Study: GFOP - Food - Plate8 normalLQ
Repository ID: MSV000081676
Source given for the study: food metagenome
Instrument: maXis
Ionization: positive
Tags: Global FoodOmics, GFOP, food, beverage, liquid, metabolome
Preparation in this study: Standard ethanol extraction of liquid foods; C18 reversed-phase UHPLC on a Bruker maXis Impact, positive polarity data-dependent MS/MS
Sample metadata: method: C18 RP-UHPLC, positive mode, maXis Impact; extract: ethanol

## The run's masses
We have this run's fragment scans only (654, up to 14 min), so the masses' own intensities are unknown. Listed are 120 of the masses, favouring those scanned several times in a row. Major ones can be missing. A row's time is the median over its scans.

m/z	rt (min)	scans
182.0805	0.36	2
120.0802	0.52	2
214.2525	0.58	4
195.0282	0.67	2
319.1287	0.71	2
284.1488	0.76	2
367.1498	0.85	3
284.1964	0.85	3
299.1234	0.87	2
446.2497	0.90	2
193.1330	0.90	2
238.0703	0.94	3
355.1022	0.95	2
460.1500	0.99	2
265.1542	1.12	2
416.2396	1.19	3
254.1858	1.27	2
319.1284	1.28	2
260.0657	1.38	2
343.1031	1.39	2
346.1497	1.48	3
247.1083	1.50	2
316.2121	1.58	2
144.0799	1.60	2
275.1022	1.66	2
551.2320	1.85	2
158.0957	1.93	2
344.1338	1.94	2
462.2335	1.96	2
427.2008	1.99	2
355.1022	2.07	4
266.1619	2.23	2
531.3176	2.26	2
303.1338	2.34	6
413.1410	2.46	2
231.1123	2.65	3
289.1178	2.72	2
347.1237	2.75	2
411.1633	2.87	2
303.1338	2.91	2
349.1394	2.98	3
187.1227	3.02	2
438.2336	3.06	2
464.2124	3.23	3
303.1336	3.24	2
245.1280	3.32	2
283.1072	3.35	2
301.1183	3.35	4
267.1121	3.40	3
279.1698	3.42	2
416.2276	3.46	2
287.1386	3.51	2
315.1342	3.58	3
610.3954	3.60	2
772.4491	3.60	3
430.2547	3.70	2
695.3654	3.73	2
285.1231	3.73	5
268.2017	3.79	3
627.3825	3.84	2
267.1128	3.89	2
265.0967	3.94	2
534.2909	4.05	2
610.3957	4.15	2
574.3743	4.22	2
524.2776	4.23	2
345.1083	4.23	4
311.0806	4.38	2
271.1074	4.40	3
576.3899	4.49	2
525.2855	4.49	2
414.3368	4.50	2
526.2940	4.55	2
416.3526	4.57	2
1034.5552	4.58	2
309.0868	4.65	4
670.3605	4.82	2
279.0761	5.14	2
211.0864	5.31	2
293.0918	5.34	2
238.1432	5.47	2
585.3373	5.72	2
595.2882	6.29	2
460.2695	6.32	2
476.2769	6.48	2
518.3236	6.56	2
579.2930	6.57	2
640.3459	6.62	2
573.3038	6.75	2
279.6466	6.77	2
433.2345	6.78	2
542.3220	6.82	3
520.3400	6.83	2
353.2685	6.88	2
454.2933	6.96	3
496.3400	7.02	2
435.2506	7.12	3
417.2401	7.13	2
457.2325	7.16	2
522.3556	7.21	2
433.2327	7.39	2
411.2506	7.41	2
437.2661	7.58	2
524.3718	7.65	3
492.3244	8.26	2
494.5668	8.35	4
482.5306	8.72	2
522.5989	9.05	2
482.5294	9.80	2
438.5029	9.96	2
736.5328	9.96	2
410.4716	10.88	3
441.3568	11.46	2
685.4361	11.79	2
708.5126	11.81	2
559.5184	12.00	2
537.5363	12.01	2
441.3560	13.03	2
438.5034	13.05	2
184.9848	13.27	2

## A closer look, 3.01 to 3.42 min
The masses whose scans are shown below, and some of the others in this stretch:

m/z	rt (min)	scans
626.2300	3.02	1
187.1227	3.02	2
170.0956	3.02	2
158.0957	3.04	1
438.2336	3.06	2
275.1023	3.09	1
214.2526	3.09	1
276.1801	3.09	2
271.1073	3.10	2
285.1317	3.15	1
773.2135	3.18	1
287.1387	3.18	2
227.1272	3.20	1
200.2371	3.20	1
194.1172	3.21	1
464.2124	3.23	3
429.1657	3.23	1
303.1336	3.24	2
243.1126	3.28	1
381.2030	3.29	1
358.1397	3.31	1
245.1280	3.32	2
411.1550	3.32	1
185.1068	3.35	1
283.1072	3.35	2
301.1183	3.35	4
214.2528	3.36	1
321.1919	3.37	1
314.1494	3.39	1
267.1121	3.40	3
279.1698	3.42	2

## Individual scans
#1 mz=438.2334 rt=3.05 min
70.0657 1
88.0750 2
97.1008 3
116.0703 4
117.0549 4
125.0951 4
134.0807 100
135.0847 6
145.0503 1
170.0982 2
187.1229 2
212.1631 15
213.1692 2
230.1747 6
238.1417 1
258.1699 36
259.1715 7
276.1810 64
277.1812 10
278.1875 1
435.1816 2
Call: Tentative composition C19H36NO10+. Confidence 0.82.
Peak assignments: 125.0951 C8H13O+; 134.0807 C5H12NO3+; 212.1631 C12H22NO2+; 230.1747 C12H24NO3+; 258.1699 C13H24NO4+; 276.1810 C13H26NO5+

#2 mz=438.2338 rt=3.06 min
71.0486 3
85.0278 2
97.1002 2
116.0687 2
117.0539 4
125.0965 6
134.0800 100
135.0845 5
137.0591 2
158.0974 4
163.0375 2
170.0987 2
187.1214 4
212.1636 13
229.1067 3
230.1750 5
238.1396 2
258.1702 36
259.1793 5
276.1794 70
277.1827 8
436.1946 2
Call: Tentative composition C19H36NO10+. Confidence 0.82. Class: Fatty Acyls.
Peak assignments: 117.0539 C5H9O3+; 125.0965 C8H13O+; 134.0800 C5H12NO3+; 212.1636 C12H22NO2+; 230.1750 C12H24NO3+; 258.1702 C13H24NO4+; 276.1794 C13H26NO5+

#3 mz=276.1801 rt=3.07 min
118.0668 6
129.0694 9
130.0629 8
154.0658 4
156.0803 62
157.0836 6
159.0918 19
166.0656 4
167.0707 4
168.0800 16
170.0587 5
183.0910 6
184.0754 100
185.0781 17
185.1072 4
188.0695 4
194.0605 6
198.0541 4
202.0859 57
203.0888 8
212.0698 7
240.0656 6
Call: Unknown.

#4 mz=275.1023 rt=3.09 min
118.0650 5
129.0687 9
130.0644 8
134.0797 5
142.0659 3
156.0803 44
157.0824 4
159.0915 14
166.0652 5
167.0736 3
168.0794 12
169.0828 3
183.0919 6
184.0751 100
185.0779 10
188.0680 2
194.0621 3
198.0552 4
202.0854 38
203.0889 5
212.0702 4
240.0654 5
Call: Level 4: C14H14N2O4 | [M+H]+.
Peak assignments: 118.0650 C8H8N+; 129.0687 C10H9+; 130.0644 C9H8N+; 156.0803 C11H10N+; 159.0915 C10H11N2+; 166.0652 C12H8N+; 168.0794 C12H10N+; 183.0919 C12H11N2+ (loss of C2H4O4); 184.0751 C12H10NO+ (loss of C2H5NO3); 198.0552 C12H8NO2+ (loss of C2H7NO2); 202.0854 C12H12NO2+ (loss of C2H3NO2); 212.0702 C13H10NO2+ (loss of CH5NO2); 240.0654 C14H10NO3+ (loss of H2O + NH3)

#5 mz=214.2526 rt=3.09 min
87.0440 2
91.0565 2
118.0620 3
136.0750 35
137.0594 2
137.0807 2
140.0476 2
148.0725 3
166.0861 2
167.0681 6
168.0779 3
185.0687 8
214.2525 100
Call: Tentative composition C14H32N+.

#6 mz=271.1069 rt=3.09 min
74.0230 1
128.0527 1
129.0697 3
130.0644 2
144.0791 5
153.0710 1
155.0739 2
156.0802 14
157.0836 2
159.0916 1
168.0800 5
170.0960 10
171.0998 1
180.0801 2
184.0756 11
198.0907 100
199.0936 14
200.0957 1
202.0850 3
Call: The ion is C15H15N2O3+. Confidence 0.91.
Peak assignments: 156.0802 C11H10N+; 168.0800 C12H10N+; 170.0960 C12H12N+; 184.0756 C12H10NO+ (loss of C3H5NO2); 198.0907 C13H12NO+ (loss of C2H3NO2)
Possible structures (probability): Cuscutamine, O=C(O)C1Cc2c([nH]c3ccccc23)C2CCC(=O)N12 as [M+H]+ 11%; O=C(O)CCC1NC(C(=O)O)Cc2c1[nH]c1ccccc21 as [M+H-H2O]+ 3%; none of these 86%

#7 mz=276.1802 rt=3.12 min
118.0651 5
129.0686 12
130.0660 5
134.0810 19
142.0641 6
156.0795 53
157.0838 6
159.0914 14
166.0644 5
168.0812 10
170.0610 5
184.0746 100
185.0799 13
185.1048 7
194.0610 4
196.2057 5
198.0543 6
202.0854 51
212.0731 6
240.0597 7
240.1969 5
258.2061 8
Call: Small ions: 134.0810 C5H12NO3+.

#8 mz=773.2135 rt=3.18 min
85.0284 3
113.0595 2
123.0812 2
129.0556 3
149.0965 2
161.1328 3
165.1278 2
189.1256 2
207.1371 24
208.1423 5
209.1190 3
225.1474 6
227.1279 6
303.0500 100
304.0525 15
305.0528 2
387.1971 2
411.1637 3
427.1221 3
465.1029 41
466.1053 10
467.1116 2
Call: [M+H]+ of C33H40O21; a weak lead is CC1OC(OCC2OC(Oc3cc(O)c4c(=O)c(OC5OC(CO)C(O)C(O)C5O)c(-c5ccc(O)c(O)c5)oc4c3)C(O)C(O)C2O)C(O)C(O)C1O or something close to it. Confidence 0.53.
Peak assignments: 207.1371 C13H19O2+; 225.1474 C13H21O3+; 227.1279 C12H19O4+; 303.0500 C15H11O7+; 465.1029 C21H21O12+

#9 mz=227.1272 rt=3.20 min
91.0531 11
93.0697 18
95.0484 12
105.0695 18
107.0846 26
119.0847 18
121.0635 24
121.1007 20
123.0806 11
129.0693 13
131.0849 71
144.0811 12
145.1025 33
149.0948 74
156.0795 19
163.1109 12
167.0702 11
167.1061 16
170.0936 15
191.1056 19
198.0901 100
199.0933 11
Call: Tentatively 12-hydroxyjasmonic acid, O=C(O)CC1CCC(=O)C1CC=CCCO (C12H18O4, [M+H]+). Confidence 0.52.
Peak assignments: 91.0531 C7H7+; 93.0697 C7H9+; 95.0484 C6H7O+; 105.0695 C8H9+; 107.0846 C8H11+; 119.0847 C9H11+; 121.0635 C8H9O+; 121.1007 C9H13+; 123.0806 C8H11O+; 129.0693 C10H9+; 131.0849 C10H11+; 149.0948 C10H13O+ (loss of C2H6O3); 163.1109 C11H15O+ (loss of CH2O2 + H2O); 167.0702 C9H11O3+ (loss of C3H8O); 167.1061 C10H15O2+ (loss of C2H4O2); 191.1056 C12H15O2+ (loss of 2 H2O)
Possible structures for C12H18O4 [M+H]+ (probability): 12-hydroxyjasmonic acid, O=C(O)CC1CCC(=O)C1CC=CCCO 52%; 4'-hydroxyjasmonic acid, CC(O)C=CCC1C(=O)CCC1CC(=O)O 7%; 8-hydroxyjasmonic acid, CCC=CC(O)C1C(=O)CCC1CC(=O)O 3%; none of these 38%

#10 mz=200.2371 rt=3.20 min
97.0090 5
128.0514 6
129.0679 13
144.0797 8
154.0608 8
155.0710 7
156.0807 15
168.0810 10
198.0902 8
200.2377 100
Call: Tentative composition C13H30N+.

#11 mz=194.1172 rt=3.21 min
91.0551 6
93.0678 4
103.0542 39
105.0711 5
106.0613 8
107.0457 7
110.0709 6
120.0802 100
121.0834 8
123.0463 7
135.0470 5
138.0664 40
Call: Tentatively Ethyl L-phenylalanate, CCOC(=O)C(N)Cc1ccccc1 (C11H15NO2, [M+H]+). Confidence 0.61.
Peak assignments: 103.0542 C8H7+ (loss of C3H9NO2); 120.0802 C8H10N+ (loss of C3H6O2); 138.0664 C8H10O2+•
Possible structures for C11H15NO2 [M+H]+ (probability): Ethyl L-phenylalanate, CCOC(=O)C(N)Cc1ccccc1 61%; none of these 39%

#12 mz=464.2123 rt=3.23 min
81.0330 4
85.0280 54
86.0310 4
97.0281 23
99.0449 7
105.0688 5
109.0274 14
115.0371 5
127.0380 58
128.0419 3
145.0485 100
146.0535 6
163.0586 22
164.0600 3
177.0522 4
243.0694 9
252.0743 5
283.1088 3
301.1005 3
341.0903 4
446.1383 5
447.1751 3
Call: Likely formula C20H30O11 ([M+NH4]+, ion C20H34NO11+). Confidence 0.97.
Peak assignments: 85.0280 C4H5O2+; 97.0281 C5H5O2+; 105.0688 C8H9+; 109.0274 C6H5O2+; 127.0380 C6H7O3+; 145.0485 C6H9O4+; 163.0586 C6H11O5+; 243.0694 C7H15O9+
Possible structures for C20H30O11 [M+NH4]+ (probability): OCC1OC(OCC2OC(OCCc3ccccc3)C(O)C(O)C2O)C(O)C(O)C1O 13%; Phenethyl sophoroside, OCC1OC(OC2C(OCCc3ccccc3)OC(CO)C(O)C2O)C(O)C(O)C1O 7%; none of these 80%

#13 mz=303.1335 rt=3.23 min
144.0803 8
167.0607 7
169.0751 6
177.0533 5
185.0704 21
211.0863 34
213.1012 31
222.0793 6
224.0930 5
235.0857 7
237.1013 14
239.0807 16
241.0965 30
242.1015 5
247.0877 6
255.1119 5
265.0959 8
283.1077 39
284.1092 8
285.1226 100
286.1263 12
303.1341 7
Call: Likely formula C16H18N2O4 ([M+H]+, ion C16H19N2O4+). Confidence 0.89.
Peak assignments: 144.0803 C10H10N+; 169.0751 C11H9N2+; 177.0533 C10H9O3+; 185.0704 C11H9N2O+; 211.0863 C13H11N2O+ (loss of C3H8O3); 213.1012 C13H13N2O+ (loss of C3H6O3); 235.0857 C15H11N2O+; 237.1013 C15H13N2O+; 239.0807 C14H11N2O2+; 241.0965 C14H13N2O2+ (loss of C2H6O2); 255.1119 C15H15N2O2+ (loss of CH4O2); 285.1226 C16H17N2O3+ (loss of H2O); 303.1341 C16H19N2O4+ (precursor)

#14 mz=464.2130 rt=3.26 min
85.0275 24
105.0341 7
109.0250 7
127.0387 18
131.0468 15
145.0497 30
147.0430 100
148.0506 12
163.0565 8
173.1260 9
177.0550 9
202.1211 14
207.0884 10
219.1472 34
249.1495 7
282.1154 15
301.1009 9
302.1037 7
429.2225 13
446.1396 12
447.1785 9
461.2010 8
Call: Likely formula C20H30O11 ([M+NH4]+, ion C20H34NO11+). Confidence 0.92. Class: Organooxygen compounds. A better scan would help confirm this.
Peak assignments: 85.0275 C4H5O2+; 127.0387 C6H7O3+; 145.0497 C6H9O4+; 147.0430 C9H7O2+; 148.0506 C9H8O2+•; 202.1211 C13H16NO+; 282.1154 C10H20NO8+
Possible structures for C20H30O11 [M+NH4]+ (probability): OCC1OC(OCC2OC(OCCc3ccccc3)C(O)C(O)C2O)C(O)C(O)C1O 12%; Phenethyl sophoroside, OCC1OC(OC2C(OCCc3ccccc3)OC(CO)C(O)C2O)C(O)C(O)C1O 6%; none of these 82%

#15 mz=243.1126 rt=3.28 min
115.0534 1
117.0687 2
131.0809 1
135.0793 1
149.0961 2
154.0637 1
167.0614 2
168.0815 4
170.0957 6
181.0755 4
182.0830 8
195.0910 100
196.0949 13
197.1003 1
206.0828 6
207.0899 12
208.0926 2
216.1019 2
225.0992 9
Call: The ion is C14H15N2O2+. Confidence 1.00.
Peak assignments: 170.0957 C12H12N+ (loss of C2H3NO2); 181.0755 C12H9N2+ (loss of C2H6O2); 195.0910 C13H11N2+ (loss of CH4O2); 207.0899 C14H11N2+ (loss of 2 H2O)

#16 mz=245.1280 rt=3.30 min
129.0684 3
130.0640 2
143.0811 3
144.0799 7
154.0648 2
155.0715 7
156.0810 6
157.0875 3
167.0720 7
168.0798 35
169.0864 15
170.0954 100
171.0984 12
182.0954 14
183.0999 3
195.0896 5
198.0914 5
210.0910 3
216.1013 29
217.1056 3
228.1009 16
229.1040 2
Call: The ion is C14H17N2O2+. Confidence 1.00.
Peak assignments: 144.0799 C10H10N+; 156.0810 C11H10N+ (loss of C3H7NO2); 168.0798 C12H10N+ (loss of C2H7NO2); 170.0954 C12H12N+ (loss of C2H5NO2); 182.0954 C13H12N+ (loss of CH5NO2); 198.0914 C13H12NO+ (loss of CH5NO); 216.1013 C13H14NO2+ (loss of CH3N); 228.1009 C14H14NO2+ (loss of NH3)

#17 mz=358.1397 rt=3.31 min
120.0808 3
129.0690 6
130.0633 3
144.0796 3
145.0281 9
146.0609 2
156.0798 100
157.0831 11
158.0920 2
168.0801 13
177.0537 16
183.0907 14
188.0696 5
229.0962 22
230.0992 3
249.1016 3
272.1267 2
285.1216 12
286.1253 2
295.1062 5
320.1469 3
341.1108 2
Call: Tentative composition C18H20N3O5+. Confidence 0.59.
Peak assignments: 129.0690 C10H9+; 145.0281 C9H5O2+; 156.0798 C11H10N+; 168.0801 C12H10N+; 177.0537 C10H9O3+; 183.0907 C12H11N2+; 188.0696 C11H10NO2+; 229.0962 C13H13N2O2+; 285.1216 C16H17N2O3+ (loss of C2H3NO2); 295.1062 C17H15N2O3+ (loss of CH5NO2)

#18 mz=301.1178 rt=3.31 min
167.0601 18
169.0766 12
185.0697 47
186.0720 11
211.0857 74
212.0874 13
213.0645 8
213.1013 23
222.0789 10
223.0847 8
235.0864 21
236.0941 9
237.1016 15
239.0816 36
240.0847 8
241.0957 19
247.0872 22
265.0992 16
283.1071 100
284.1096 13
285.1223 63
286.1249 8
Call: Tentatively 3,4,5-trihydroxy-1-(9H-pyrido[3,4-b]indol-1-yl)pentan-1-one, O=C(CC(O)C(O)CO)c1nccc2c1[nH]c1ccccc12 (C16H16N2O4, [M+H]+). Confidence 0.51. Class: Harmala alkaloids.
Peak assignments: 167.0601 C11H7N2+; 185.0697 C11H9N2O+; 211.0857 C13H11N2O+ (loss of C3H6O3); 213.0645 C12H9N2O2+ (loss of C4H8O2); 213.1013 C13H13N2O+ (loss of C3H4O3); 222.0789 C14H10N2O+•; 223.0847 C14H11N2O+ (loss of C2H6O3); 235.0864 C15H11N2O+; 237.1016 C15H13N2O+ (loss of CH2O2 + H2O); 239.0816 C14H11N2O2+ (loss of C2H6O2); 241.0957 C14H13N2O2+ (loss of C2H4O2); 283.1071 C16H15N2O3+ (loss of H2O)
Possible structures for C16H16N2O4 [M+H]+ (probability): 3,4,5-trihydroxy-1-(9H-pyrido[3,4-b]indol-1-yl)pentan-1-one, O=C(CC(O)C(O)CO)c1nccc2c1[nH]c1ccccc12 51%; none of these 49%

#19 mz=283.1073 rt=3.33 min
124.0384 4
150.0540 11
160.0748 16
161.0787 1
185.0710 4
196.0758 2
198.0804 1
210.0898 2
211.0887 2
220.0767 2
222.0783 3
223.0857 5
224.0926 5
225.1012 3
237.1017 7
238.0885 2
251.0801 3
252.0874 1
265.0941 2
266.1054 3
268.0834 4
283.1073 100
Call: Appears at about the same time as scan 18, and the two masses fit one molecule, C16H16N2O4, as [M+H]+ there and [M+H-H2O]+ here. The ion is then C16H15N2O3+.
Peak assignments: 124.0384 C6H6NO2+; 150.0540 C8H8NO2+; 160.0748 C10H10NO+; 185.0710 C11H9N2O+ (loss of C5H6O2); 196.0758 C13H10NO+ (loss of C3H5NO2); 210.0898 C14H12NO+ (loss of C2H3NO2); 222.0783 C14H10N2O+•; 223.0857 C14H11N2O+ (loss of C2H4O2); 224.0926 C14H12N2O+•; 225.1012 C14H13N2O+ (loss of C2H2O2); 237.1017 C15H13N2O+ (loss of CH2O2); 251.0801 C15H11N2O2+ (loss of CH4O); 266.1054 C16H14N2O2+•; 268.0834 C15H12N2O3+•; 283.1073 C16H15N2O3+ (precursor)

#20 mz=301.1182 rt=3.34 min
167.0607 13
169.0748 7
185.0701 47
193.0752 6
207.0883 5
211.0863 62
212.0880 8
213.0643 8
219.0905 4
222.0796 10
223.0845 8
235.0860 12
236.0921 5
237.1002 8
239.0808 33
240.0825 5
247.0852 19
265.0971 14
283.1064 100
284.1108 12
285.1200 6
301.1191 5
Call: Tentatively 3,4,5-trihydroxy-1-(9H-pyrido[3,4-b]indol-1-yl)pentan-1-one, O=C(CC(O)C(O)CO)c1nccc2c1[nH]c1ccccc12 (C16H16N2O4, [M+H]+). Confidence 0.53. Class: Harmala alkaloids.
Peak assignments: 169.0748 C11H9N2+; 185.0701 C11H9N2O+; 193.0752 C13H9N2+; 211.0863 C13H11N2O+ (loss of C3H6O3); 213.0643 C12H9N2O2+ (loss of C4H8O2); 219.0905 C15H11N2+; 223.0845 C14H11N2O+ (loss of C2H6O3); 235.0860 C15H11N2O+; 237.1002 C15H13N2O+ (loss of CH2O2 + H2O); 239.0808 C14H11N2O2+ (loss of C2H6O2); 247.0852 C16H11N2O+ (loss of 3 H2O); 265.0971 C16H13N2O2+ (loss of 2 H2O); 283.1064 C16H15N2O3+ (loss of H2O); 301.1191 C16H17N2O4+ (precursor)
Possible structures for C16H16N2O4 [M+H]+ (probability): 3,4,5-trihydroxy-1-(9H-pyrido[3,4-b]indol-1-yl)pentan-1-one, O=C(CC(O)C(O)CO)c1nccc2c1[nH]c1ccccc12 53%; none of these 47%

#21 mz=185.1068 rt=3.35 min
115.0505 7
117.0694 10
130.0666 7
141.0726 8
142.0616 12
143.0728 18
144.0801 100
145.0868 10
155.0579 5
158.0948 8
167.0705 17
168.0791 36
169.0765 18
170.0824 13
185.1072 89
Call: The ion is C12H13N2+. Confidence 1.00. Class: Harmala alkaloids.
Peak assignments: 117.0694 C9H9+ (loss of C3H4N2); 143.0728 C10H9N+•; 144.0801 C10H10N+ (loss of C2H3N); 158.0948 C11H12N+ (loss of HCN); 168.0791 C12H10N+ (loss of NH3); 170.0824 C11H10N2+•; 185.1072 C12H13N2+ (precursor)

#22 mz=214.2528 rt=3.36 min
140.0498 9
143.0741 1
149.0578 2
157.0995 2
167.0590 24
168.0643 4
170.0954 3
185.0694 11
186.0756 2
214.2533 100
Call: The ion is C14H32N+.

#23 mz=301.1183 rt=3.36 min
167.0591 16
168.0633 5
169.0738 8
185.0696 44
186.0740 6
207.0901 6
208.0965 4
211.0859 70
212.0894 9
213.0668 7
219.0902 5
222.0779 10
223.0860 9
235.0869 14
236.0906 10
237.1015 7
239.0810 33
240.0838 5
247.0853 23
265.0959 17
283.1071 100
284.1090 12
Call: Tentatively 3,4,5-trihydroxy-1-(9H-pyrido[3,4-b]indol-1-yl)pentan-1-one, O=C(CC(O)C(O)CO)c1nccc2c1[nH]c1ccccc12 (C16H16N2O4, [M+H]+). Confidence 0.53. Class: Harmala alkaloids.
Peak assignments: 167.0591 C11H7N2+; 185.0696 C11H9N2O+; 207.0901 C14H11N2+ (loss of C2H6O4); 208.0965 C11H14NO3+ (loss of C5H3NO); 211.0859 C13H11N2O+ (loss of C3H6O3); 219.0902 C15H11N2+; 223.0860 C14H11N2O+ (loss of C2H6O3); 235.0869 C15H11N2O+; 236.0906 C12H14NO4+ (loss of C4H3N); 237.1015 C15H13N2O+ (loss of CH2O2 + H2O); 239.0810 C14H11N2O2+ (loss of C2H6O2); 247.0853 C16H11N2O+ (loss of 3 H2O); 265.0959 C16H13N2O2+ (loss of 2 H2O); 283.1071 C16H15N2O3+ (loss of H2O)
Possible structures for C16H16N2O4 [M+H]+ (probability): 3,4,5-trihydroxy-1-(9H-pyrido[3,4-b]indol-1-yl)pentan-1-one, O=C(CC(O)C(O)CO)c1nccc2c1[nH]c1ccccc12 53%; none of these 47%

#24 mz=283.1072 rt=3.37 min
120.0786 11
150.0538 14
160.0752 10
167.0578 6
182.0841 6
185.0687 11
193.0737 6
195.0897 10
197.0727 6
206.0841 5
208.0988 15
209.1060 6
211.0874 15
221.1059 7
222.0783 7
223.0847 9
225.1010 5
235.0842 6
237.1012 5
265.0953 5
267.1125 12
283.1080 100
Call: Appears at about the same time as scan 18, and together they fit one molecule, C16H16N2O4, as [M+H]+ there and [M+H-H2O]+ here. So this ion is probably C16H15N2O3+.
Peak assignments: 150.0538 C8H8NO2+; 160.0752 C10H10NO+; 167.0578 C8H9NO3+•; 182.0841 C12H10N2+•; 195.0897 C13H11N2+ (loss of C3H4O3); 206.0841 C14H10N2+•; 208.0988 C14H12N2+•; 209.1060 C14H13N2+ (loss of C2H2O3); 221.1059 C15H13N2+ (loss of CH2O3); 222.0783 C14H10N2O+•; 223.0847 C14H11N2O+ (loss of C2H4O2); 225.1010 C14H13N2O+ (loss of C2H2O2); 235.0842 C15H11N2O+ (loss of CH4O2); 237.1012 C15H13N2O+ (loss of CH2O2); 265.0953 C16H13N2O2+ (loss of H2O); 283.1080 C16H15N2O3+ (precursor)
Possible structures for C16H14N2O3 [M+H]+ (probability): COC1=CC(=O)c2c(ncc3c4c([nH]c23)CCCC4)C1=O 8%; 2-(4-methoxy-1-phenylindazol-5-yl)acetic acid, COc1c(CC(=O)O)ccc2c1cnn2-c1ccccc1 4%; none of these 88%

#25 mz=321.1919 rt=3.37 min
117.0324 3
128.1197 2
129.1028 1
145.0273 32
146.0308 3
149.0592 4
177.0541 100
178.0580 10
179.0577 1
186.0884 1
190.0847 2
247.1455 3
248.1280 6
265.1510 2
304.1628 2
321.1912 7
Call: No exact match. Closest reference: Feruloyl agmatine, COc1cc(C=CC(=O)NCCCCN=C(N)N)ccc1O ([M+H]+ 307.1765), shifted by +14.0157 (+CH2). Ion C16H25N4O3+, neutral C16H24N4O3. Suggests one more CH2 (methylated form or homolog). The formula is firmer than the structure.
Peak assignments: 117.0324 C8H5O+; 145.0273 C9H5O2+; 149.0592 C9H9O2+; 177.0541 C10H9O3+; 248.1280 C14H18NO3+ (loss of C2H7N3); 304.1628 C16H22N3O3+ (loss of NH3); 321.1912 C16H25N4O3+ (precursor)

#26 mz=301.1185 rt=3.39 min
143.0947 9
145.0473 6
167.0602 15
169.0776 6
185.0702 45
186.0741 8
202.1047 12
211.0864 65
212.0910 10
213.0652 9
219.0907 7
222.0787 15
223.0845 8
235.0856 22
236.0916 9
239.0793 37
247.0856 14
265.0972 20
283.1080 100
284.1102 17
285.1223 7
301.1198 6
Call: Tentatively 3,4,5-trihydroxy-1-(9H-pyrido[3,4-b]indol-1-yl)pentan-1-one, O=C(CC(O)C(O)CO)c1nccc2c1[nH]c1ccccc12 (C16H16N2O4, [M+H]+). Confidence 0.52. Class: Harmala alkaloids.
Peak assignments: 167.0602 C11H7N2+; 185.0702 C11H9N2O+; 211.0864 C13H11N2O+ (loss of C3H6O3); 213.0652 C12H9N2O2+ (loss of C4H8O2); 219.0907 C15H11N2+; 222.0787 C14H10N2O+•; 223.0845 C14H11N2O+ (loss of C2H6O3); 235.0856 C15H11N2O+; 239.0793 C14H11N2O2+ (loss of C2H6O2); 247.0856 C16H11N2O+ (loss of 3 H2O); 265.0972 C16H13N2O2+ (loss of 2 H2O); 283.1080 C16H15N2O3+ (loss of H2O); 301.1198 C16H17N2O4+ (precursor)
Possible structures for C16H16N2O4 [M+H]+ (probability): 3,4,5-trihydroxy-1-(9H-pyrido[3,4-b]indol-1-yl)pentan-1-one, O=C(CC(O)C(O)CO)c1nccc2c1[nH]c1ccccc12 52%; none of these 48%

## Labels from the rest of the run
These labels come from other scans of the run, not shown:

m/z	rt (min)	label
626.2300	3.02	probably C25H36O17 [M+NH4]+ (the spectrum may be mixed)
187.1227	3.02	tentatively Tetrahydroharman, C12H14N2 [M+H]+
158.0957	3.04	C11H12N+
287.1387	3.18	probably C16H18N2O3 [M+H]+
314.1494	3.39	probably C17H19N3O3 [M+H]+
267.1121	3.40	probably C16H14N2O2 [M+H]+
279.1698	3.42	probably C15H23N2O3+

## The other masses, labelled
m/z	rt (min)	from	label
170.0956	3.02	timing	probably [M+H-NH3]+ of the molecule that gives 187.1227 (tentatively Tetrahydroharman)
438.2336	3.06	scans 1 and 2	tentatively C19H36NO10+
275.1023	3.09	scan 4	probably C14H14N2O4 [M+H]+
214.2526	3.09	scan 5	tentatively C14H32N+
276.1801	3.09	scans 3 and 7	unassigned
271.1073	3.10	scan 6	C15H15N2O3+
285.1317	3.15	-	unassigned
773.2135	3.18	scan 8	tentatively CC1OC(OCC2OC(Oc3cc(O)c4c(=O)c(OC5OC(CO)C(O)C(O)C5O)c(-c5ccc(O)c(O)c5)oc4c3)C(O)C(O)C2O)C(O)C(O)C1O or an isomer, C33H40O21 [M+H]+
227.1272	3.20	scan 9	tentatively 12-hydroxyjasmonic acid, C12H18O4 [M+H]+
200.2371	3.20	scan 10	tentatively C13H30N+
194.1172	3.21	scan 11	tentatively Ethyl L-phenylalanate, C11H15NO2 [M+H]+
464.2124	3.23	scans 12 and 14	probably C20H30O11 [M+NH4]+
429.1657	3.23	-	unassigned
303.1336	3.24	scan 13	probably C16H18N2O4 [M+H]+
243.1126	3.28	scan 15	C14H15N2O2+
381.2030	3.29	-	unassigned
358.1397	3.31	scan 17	tentatively C18H20N3O5+
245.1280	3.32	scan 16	C14H17N2O2+
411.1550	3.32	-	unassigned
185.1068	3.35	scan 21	C12H13N2+
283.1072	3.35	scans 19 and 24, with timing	probably [M+H-H2O]+ of the molecule that gives 301.1183 (C16H16N2O4)
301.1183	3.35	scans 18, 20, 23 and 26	tentatively 3,4,5-trihydroxy-1-(9H-pyrido[3,4-b]indol-1-yl)pentan-1-one, C16H16N2O4 [M+H]+
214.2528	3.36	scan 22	probably C14H32N+
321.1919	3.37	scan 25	probably C16H24N4O3 [M+H]+

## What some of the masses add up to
- At 3.02 min, 2 masses probably come from one molecule, tentatively Tetrahydroharman (C12H14N2): 187.1227 [M+H]+ and 170.0956 [M+H-NH3]+.
- At 3.35 min, 2 masses probably come from one molecule, tentatively 3,4,5-trihydroxy-1-(9H-pyrido[3,4-b]indol-1-yl)pentan-1-one (C16H16N2O4): 301.1183 [M+H]+ and 283.1072 [M+H-H2O]+.